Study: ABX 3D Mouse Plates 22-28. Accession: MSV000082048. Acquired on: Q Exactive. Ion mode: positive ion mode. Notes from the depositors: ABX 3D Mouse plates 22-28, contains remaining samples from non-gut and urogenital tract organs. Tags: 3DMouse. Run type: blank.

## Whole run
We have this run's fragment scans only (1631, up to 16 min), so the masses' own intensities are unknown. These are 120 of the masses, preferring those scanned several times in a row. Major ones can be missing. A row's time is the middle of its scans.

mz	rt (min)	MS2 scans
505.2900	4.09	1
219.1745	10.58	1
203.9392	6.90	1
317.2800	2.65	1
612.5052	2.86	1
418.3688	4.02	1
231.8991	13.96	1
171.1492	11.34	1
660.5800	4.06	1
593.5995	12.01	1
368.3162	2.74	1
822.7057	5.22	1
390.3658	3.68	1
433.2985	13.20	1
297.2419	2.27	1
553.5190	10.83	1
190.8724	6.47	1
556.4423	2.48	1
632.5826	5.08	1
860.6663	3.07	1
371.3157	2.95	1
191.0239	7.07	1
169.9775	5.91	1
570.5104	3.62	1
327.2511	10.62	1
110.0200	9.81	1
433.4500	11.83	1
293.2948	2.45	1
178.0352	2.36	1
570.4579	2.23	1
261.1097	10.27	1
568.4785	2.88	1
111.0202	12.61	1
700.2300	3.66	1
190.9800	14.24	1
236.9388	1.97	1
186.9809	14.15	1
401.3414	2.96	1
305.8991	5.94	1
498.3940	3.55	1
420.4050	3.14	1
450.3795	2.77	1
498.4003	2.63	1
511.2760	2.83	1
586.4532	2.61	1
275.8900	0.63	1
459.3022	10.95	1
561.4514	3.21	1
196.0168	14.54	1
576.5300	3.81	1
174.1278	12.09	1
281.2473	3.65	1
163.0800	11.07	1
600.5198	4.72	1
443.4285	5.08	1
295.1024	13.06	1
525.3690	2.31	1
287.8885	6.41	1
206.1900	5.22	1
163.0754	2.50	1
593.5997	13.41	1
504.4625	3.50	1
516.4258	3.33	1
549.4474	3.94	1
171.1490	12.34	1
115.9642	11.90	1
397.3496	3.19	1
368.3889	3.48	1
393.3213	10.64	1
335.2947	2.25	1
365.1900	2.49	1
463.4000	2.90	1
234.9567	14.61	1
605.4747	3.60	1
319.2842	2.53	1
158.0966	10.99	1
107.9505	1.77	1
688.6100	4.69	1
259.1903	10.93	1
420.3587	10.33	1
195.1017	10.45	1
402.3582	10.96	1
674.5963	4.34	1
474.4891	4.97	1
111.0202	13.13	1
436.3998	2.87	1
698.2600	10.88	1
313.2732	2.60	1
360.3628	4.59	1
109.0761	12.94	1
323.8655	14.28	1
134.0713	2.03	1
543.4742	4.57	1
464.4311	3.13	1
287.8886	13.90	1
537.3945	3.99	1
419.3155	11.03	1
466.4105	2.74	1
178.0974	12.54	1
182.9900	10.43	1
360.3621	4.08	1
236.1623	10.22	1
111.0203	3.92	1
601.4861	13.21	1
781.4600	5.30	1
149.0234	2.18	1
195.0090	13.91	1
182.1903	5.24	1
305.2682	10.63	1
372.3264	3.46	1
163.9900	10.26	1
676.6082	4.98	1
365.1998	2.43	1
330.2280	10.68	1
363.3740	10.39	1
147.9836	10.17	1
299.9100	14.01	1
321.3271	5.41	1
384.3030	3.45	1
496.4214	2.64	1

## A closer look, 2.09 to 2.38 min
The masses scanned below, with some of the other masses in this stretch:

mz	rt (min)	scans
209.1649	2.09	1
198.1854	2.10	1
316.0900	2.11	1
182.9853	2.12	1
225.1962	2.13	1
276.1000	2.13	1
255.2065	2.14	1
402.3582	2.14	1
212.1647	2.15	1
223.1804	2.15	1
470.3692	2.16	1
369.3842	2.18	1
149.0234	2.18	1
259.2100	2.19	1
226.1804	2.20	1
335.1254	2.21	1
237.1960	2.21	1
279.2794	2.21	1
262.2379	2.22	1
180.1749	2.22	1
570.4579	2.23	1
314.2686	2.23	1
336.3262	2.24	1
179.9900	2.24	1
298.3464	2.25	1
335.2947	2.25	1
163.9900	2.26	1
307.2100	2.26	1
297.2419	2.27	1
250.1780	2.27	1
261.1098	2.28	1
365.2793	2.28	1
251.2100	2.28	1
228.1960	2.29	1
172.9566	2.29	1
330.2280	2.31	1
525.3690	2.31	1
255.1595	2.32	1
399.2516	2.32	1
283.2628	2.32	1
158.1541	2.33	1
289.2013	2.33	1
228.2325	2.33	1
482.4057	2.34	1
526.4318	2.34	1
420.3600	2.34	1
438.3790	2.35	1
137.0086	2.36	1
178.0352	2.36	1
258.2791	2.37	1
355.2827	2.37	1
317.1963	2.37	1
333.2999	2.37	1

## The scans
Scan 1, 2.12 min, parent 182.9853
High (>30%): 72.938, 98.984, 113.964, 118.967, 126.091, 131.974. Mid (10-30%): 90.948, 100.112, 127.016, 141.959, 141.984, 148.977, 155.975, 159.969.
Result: Reads as inorganic or metal-containing ion.

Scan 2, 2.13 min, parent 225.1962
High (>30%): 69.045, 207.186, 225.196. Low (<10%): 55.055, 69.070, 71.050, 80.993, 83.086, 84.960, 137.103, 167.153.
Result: Likely formula C13H24N2O ([M+H]+, ion C13H25N2O+).
Structure candidates for C13H24N2O [M+H]+, most likely first: 9% CCC(O)CCCCCCCn1ccnc1 (in silico) | 6% 10-imidazol-1-yldecan-1-ol, OCCCCCCCCCCn1ccnc1 | 5% 10-imidazol-1-yldecan-2-ol, CC(O)CCCCCCCCn1ccnc1 | 3% CCCCCCCCCC(O)n1ccnc1 (in silico) | 77% not listed
Annotated peaks: 55.055 C4H7+ | 69.045 C3H5N2+ | 69.070 C5H9+ | 83.086 C6H11+ | 207.186 C13H23N2+ (H2O lost) | 225.196 C13H25N2O+ (precursor)

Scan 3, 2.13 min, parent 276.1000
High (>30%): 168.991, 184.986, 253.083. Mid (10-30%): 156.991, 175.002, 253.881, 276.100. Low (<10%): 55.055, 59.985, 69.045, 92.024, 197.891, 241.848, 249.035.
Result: Fragments with one fitting formula: 69.045 C3H5N2+, 55.055 C4H7+. No confident formula. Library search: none.

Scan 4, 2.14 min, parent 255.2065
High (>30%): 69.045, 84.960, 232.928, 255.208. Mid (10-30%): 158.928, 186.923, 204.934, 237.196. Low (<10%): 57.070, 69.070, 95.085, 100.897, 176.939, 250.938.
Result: Tentative composition C14H27N2O2+.

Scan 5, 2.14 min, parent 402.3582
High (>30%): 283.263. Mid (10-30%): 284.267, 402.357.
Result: Likely formula C23H48NO4 ([M]+, ion C23H48NO4+).
Structure candidates, most likely first: 54% 2-hexadecanoyloxyethyl-bis(2-hydroxyethyl)-methylazanium, CCCCCCCCCCCCCCCC(=O)OCC[N+](C)(CCO)CCO as [M]+ | 3% 2-[2-[2-(methylamino)ethoxy]ethoxy]ethyl hexadecanoate, CCCCCCCCCCCCCCCC(=O)OCCOCCOCCNC as [M+H]+ | 43% not listed
Annotated peaks: 283.263 C18H35O2+ | 402.357 C23H48NO4+ (precursor)

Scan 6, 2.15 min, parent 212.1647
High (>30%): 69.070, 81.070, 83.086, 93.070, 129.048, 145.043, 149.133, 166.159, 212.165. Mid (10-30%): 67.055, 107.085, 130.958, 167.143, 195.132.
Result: Composition C12H22NO2+; not identified further.
Structure candidates, most likely first: 16% azacyclotridecane-2,13-dione, O=C1CCCCCCCCCCC(=O)N1 as [M+H]+ | 9% 12-amino-12-oxododecanoic acid, NC(=O)CCCCCCCCCCC(=O)O as [M+H-H2O]+ (in silico) | 75% not listed
Annotated peaks: 67.055 C5H7+ | 69.070 C5H9+ | 81.070 C6H9+ | 83.086 C6H11+ | 93.070 C7H9+ | 107.085 C8H11+ | 149.133 C11H17+ (CH5NO2 lost) | 166.159 C11H20N+ (CH2O2 lost) | 167.143 C11H19O+ (CH3NO lost) | 212.165 C12H22NO2+ (precursor)

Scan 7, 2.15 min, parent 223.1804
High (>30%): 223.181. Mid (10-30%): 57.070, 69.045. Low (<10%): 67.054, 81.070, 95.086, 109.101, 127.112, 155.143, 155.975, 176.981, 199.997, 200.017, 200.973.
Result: Likely formula C13H22N2O ([M+H]+, ion C13H23N2O+).
Structure candidates for C13H22N2O [M+H]+, most likely first: 9% 1-imidazol-1-yldecan-1-one, CCCCCCCCCC(=O)n1ccnc1 | 4% 5-imidazol-1-yl-5-methyl-2-propan-2-ylcyclohexan-1-ol, CC(C)C1CCC(C)(n2ccnc2)CC1O | 87% not listed
Annotated peaks: 57.070 C4H9+ | 67.054 C5H7+ | 69.045 C3H5N2+ | 81.070 C6H9+ | 95.086 C7H11+ | 109.101 C8H13+ | 127.112 C8H15O+ (C5H8N2 lost) | 155.143 C10H19O+ (C3H4N2 lost) | 223.181 C13H23N2O+ (precursor)

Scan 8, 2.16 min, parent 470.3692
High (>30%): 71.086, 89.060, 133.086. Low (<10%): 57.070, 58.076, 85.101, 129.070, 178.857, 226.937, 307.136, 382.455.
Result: [M+NH4]+ of C23H48O8; a weak lead is CCCCCCCCCOCCOCCOCCOCCOCCOCCOCCO or something close to it.
Structure candidates for C23H48O8 [M+NH4]+, most likely first: 41% CCCCCCCCCOCCOCCOCCOCCOCCOCCOCCO | 3% CCC(C)CCCCCOCCOCCOCCOCCOCCOCCOCCO (in silico) | 3% CC(C)CCCCCCOCCOCCOCCOCCOCCOCCOCCO (in silico) | 53% not listed
Annotated peaks: 57.070 C4H9+ | 71.086 C5H11+ | 85.101 C6H13+ | 89.060 C4H9O2+ | 129.070 C10H9+ | 133.086 C6H13O3+

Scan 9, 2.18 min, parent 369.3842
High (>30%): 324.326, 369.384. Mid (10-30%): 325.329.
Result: [M+H]+ of C23H48N2O; a weak lead is Stearamidopropyl dimethylamine, CCCCCCCCCCCCCCCCCC(=O)NCCCN(C)C or something close to it. This spectrum alone may not be enough to confirm it.
Annotated peaks: 324.326 C21H42NO+ (C2H7N lost) | 369.384 C23H49N2O+ (precursor)

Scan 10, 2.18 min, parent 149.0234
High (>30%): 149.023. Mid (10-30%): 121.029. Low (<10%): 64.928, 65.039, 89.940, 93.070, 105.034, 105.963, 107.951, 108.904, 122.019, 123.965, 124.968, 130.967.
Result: Composition C8H5O3+; not identified further.

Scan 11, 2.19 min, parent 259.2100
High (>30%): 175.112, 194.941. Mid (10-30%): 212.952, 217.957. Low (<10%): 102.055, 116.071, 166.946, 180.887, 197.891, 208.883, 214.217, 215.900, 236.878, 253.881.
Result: No confident formula. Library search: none.

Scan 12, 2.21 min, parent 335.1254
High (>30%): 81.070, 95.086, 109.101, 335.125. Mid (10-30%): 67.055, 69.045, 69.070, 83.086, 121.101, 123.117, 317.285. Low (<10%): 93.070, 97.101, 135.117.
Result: Tentative formulas, best first: C14H24O7P+ 0.52; C19H20NaO4+ 0.09. If right, neutral C14H23O7P, [M+H]+. Under C14H24O7P+: assigned product ions: 135.117 C10H15+, 123.117 C9H15+, 121.101 C9H13+, 109.101 C8H13+, 97.101 C7H13+, 95.086 C7H11+, 93.070 C7H9+, 83.086 C6H11+, 81.070 C6H9+, 69.070 C5H9+, 67.055 C5H7+. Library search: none. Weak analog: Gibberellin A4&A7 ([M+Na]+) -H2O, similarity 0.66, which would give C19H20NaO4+.

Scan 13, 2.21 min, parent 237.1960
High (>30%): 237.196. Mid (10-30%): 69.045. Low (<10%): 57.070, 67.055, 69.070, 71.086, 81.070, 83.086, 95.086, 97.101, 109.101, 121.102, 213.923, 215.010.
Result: Likely formula C14H24N2O ([M+H]+, ion C14H25N2O+).
Structure candidates for C14H24N2O [M+H]+, most likely first: 22% CCCCCCCCC(=O)CCn1ccnc1 (in silico) | 78% not listed
Annotated peaks: 57.070 C4H9+ | 67.055 C5H7+ | 69.045 C3H5N2+ | 69.070 C5H9+ | 71.086 C5H11+ | 81.070 C6H9+ | 83.086 C6H11+ | 95.086 C7H11+ | 97.101 C7H13+ | 109.101 C8H13+ | 121.102 C9H13+ | 237.196 C14H25N2O+ (precursor)

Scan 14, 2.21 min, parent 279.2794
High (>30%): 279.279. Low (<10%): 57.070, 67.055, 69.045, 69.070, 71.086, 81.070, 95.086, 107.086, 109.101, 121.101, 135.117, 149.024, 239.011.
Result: Tentative composition C18H35N2+.
Annotated peaks: 57.070 C4H9+ | 67.055 C5H7+ | 69.045 C3H5N2+ | 69.070 C5H9+ | 71.086 C5H11+ | 81.070 C6H9+ | 95.086 C7H11+ | 107.086 C8H11+ | 109.101 C8H13+ | 121.101 C9H13+ | 135.117 C10H15+ | 279.279 C18H35N2+ (precursor)

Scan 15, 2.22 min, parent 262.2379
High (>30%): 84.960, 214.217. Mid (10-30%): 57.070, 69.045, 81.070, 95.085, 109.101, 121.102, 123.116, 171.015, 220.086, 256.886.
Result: Composition C14H32NO3+; not identified further.
Structure candidates for C14H28O3 [M+NH4]+, most likely first: 8% 2-hydroxymyristate, CCCCCCCCCCCCC(O)C(=O)O | 3% CCCCCCCCC(O)CCCCC(=O)O | 89% not listed
Annotated peaks: 57.070 C4H9+ | 81.070 C6H9+ | 95.085 C7H11+ | 109.101 C8H13+ | 121.102 C9H13+ | 123.116 C9H15+ | 214.217 C13H28NO+ (CH4O2 lost)

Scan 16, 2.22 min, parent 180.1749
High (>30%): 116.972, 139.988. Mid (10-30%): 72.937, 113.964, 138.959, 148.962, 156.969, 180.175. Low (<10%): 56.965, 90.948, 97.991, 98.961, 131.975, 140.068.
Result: Composition C12H22N+; not identified further. May be an in-source fragment. Some main peaks are unassigned, so the spectrum may be mixed.

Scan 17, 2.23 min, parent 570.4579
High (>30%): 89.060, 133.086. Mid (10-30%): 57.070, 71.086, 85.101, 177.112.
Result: [M+NH4]+ of C29H60O9; a weak lead is CCCCCCCCCCCCCOCCOCCOCCOCCOCCOCCOCCOCCO or something close to it.
Annotated peaks: 57.070 C4H9+ | 71.086 C5H11+ | 85.101 C6H13+ | 89.060 C4H9O2+ | 133.086 C6H13O3+ | 177.112 C8H17O4+

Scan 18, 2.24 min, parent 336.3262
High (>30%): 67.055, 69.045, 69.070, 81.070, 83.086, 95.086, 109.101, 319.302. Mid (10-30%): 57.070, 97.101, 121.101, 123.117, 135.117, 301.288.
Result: Composition C22H42NO+; not identified further.
Annotated peaks: 57.070 C4H9+ | 67.055 C5H7+ | 69.070 C5H9+ | 81.070 C6H9+ | 83.086 C6H11+ | 95.086 C7H11+ | 97.101 C7H13+ | 109.101 C8H13+ | 121.101 C9H13+ | 123.117 C9H15+ | 135.117 C10H15+

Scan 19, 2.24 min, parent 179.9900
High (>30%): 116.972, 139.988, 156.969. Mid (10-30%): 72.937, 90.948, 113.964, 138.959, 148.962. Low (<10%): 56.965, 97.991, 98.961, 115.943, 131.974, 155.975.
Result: Reads as inorganic or metal-containing ion.

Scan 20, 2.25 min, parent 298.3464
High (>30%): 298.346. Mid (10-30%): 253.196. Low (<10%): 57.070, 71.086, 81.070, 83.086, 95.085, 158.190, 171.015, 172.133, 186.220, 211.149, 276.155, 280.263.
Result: Tentative composition C20H44N+. This spectrum alone may not be enough to confirm it.

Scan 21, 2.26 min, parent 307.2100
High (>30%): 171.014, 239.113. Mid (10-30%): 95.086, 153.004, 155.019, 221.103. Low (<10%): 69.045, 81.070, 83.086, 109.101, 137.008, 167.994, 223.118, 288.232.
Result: Fragments with one fitting formula: 109.101 C8H13+, 95.086 C7H11+, 83.086 C6H11+, 81.070 C6H9+, 69.045 C3H5N2+. No confident formula. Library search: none.

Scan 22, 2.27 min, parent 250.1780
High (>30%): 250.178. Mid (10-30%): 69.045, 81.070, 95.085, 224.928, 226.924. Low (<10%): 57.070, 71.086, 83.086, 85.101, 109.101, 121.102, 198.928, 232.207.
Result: Composition C13H25NNaO2+; not identified further. Another ion of the same compound would help confirm this.

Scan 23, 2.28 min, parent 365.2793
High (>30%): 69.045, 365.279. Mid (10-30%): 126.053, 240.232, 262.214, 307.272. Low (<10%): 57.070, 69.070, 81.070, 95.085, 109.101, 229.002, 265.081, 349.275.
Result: Tentative formulas, best first: C21H37N2O3+ 0.80. If right, neutral C21H36N2O3, [M+H]+. Under C21H37N2O3+: assigned ions: 240.232 C15H30NO+, 109.101 C8H13+, 95.085 C7H11+, 81.070 C6H9+, 69.070 C5H9+, 69.045 C3H5N2+, 57.070 C4H9+. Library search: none.

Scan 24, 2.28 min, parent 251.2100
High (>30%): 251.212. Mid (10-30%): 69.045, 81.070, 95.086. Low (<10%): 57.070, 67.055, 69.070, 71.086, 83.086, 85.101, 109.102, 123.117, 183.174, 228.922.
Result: [M+H]+ of C15H26N2O; best candidate, uncertain: 1-imidazol-1-yldodecan-3-one, CCCCCCCCCC(=O)CCn1ccnc1.
Structure candidates for C15H26N2O [M+H]+, most likely first: 50% 1-imidazol-1-yldodecan-3-one, CCCCCCCCCC(=O)CCn1ccnc1 | 50% not listed
Annotated peaks: 57.070 C4H9+ | 67.055 C5H7+ | 69.045 C3H5N2+ | 69.070 C5H9+ | 71.086 C5H11+ | 81.070 C6H9+ | 83.086 C6H11+ | 85.101 C6H13+ | 95.086 C7H11+ | 109.102 C8H13+ | 123.117 C9H15+ | 183.174 C12H23O+ (C3H4N2 lost) | 251.212 C15H27N2O+ (precursor)

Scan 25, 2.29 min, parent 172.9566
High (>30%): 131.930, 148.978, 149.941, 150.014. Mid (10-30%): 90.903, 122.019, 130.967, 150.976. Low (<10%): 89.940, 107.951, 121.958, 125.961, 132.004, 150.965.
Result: Reads as inorganic or metal-containing ion.

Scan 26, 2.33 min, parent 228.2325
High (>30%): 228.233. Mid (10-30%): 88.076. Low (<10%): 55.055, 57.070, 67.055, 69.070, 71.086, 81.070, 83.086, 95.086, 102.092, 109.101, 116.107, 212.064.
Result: [M+H]+ of C14H29NO; probably Tetradecanamide, CCCCCCCCCCCCCC(N)=O or a near isomer.
Annotated peaks: 55.055 C4H7+ | 57.070 C4H9+ | 67.055 C5H7+ | 69.070 C5H9+ | 71.086 C5H11+ | 81.070 C6H9+ | 83.086 C6H11+ | 88.076 C4H10NO+ | 95.086 C7H11+ | 102.092 C5H12NO+ | 109.101 C8H13+ | 116.107 C6H14NO+ | 228.233 C14H30NO+ (precursor)

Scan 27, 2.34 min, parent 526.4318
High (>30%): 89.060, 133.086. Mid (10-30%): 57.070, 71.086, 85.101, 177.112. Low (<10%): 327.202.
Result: [M+NH4]+ of C27H56O8; a weak lead is CCCCCCCCCCCCCOCCOCCOCCOCCOCCOCCOCCO or something close to it.
Annotated peaks: 57.070 C4H9+ | 71.086 C5H11+ | 85.101 C6H13+ | 327.202 C14H31O8+

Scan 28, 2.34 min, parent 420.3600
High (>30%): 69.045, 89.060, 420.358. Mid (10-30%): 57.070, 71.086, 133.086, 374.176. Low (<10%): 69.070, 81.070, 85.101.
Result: Fragments with one fitting formula: 133.086 C6H13O3+, 89.060 C4H9O2+, 85.101 C6H13+, 81.070 C6H9+, 71.086 C5H11+, 69.070 C5H9+, 69.045 C3H5N2+, 57.070 C4H9+. No confident formula. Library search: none.

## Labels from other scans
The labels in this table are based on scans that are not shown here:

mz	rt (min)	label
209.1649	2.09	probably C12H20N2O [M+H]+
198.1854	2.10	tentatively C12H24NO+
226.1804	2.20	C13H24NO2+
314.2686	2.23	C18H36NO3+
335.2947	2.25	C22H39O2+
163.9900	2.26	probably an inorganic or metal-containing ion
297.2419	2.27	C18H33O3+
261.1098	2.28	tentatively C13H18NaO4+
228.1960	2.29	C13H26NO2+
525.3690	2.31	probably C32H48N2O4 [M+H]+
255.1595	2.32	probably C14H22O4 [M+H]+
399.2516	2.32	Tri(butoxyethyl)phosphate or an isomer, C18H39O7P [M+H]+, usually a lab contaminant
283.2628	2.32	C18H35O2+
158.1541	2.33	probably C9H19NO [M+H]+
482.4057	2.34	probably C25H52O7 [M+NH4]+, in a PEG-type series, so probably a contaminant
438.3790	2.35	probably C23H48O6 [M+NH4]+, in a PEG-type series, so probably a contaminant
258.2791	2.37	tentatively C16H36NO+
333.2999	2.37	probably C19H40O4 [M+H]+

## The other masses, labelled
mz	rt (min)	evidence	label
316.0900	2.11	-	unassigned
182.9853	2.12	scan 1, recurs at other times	probably an inorganic or metal-containing ion (perhaps background, or a peak's tail)
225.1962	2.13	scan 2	probably C13H24N2O [M+H]+
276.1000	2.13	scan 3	unassigned
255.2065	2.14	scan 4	tentatively C14H27N2O2+
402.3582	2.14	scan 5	probably C23H48NO4 [M]+
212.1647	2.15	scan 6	C12H22NO2+
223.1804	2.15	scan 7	probably C13H22N2O [M+H]+
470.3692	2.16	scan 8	tentatively CCCCCCCCCOCCOCCOCCOCCOCCOCCOCCO or an isomer, C23H48O8 [M+NH4]+, usually a lab contaminant
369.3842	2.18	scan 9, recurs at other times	tentatively Stearamidopropyl dimethylamine or an isomer, C23H48N2O [M+H]+, usually a lab contaminant (perhaps background, or a peak's tail)
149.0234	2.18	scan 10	probably C8H5O3+
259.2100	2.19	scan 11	unassigned
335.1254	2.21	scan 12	unassigned
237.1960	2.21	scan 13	probably C14H24N2O [M+H]+
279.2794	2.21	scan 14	tentatively C18H35N2+
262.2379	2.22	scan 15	C14H32NO3+
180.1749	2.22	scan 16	probably C12H22N+ (the spectrum may be mixed)
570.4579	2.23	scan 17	tentatively CCCCCCCCCCCCCOCCOCCOCCOCCOCCOCCOCCOCCO or an isomer, C29H60O9 [M+NH4]+, usually a lab contaminant
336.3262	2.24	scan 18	C22H42NO+
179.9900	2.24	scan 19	probably an inorganic or metal-containing ion
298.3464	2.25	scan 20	tentatively C20H44N+
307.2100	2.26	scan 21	unassigned
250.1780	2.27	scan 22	probably C13H25NNaO2+
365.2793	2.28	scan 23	unassigned
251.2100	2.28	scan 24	tentatively 1-imidazol-1-yldodecan-3-one, C15H26N2O [M+H]+
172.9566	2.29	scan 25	probably an inorganic or metal-containing ion
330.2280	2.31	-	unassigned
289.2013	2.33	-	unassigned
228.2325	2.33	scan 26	likely Tetradecanamide or an isomer, C14H29NO [M+H]+, usually a lab contaminant
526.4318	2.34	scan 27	tentatively CCCCCCCCCCCCCOCCOCCOCCOCCOCCOCCOCCO or an isomer, C27H56O8 [M+NH4]+, usually a lab contaminant
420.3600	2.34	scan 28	unassigned
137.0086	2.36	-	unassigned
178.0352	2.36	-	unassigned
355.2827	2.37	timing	probably [M+Na]+ of the molecule that gives 333.2999 (C19H40O4)
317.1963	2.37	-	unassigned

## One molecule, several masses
- At 2.37 min, 2 masses probably come from one molecule, C19H40O4: 333.2999 [M+H]+ and 355.2827 [M+Na]+.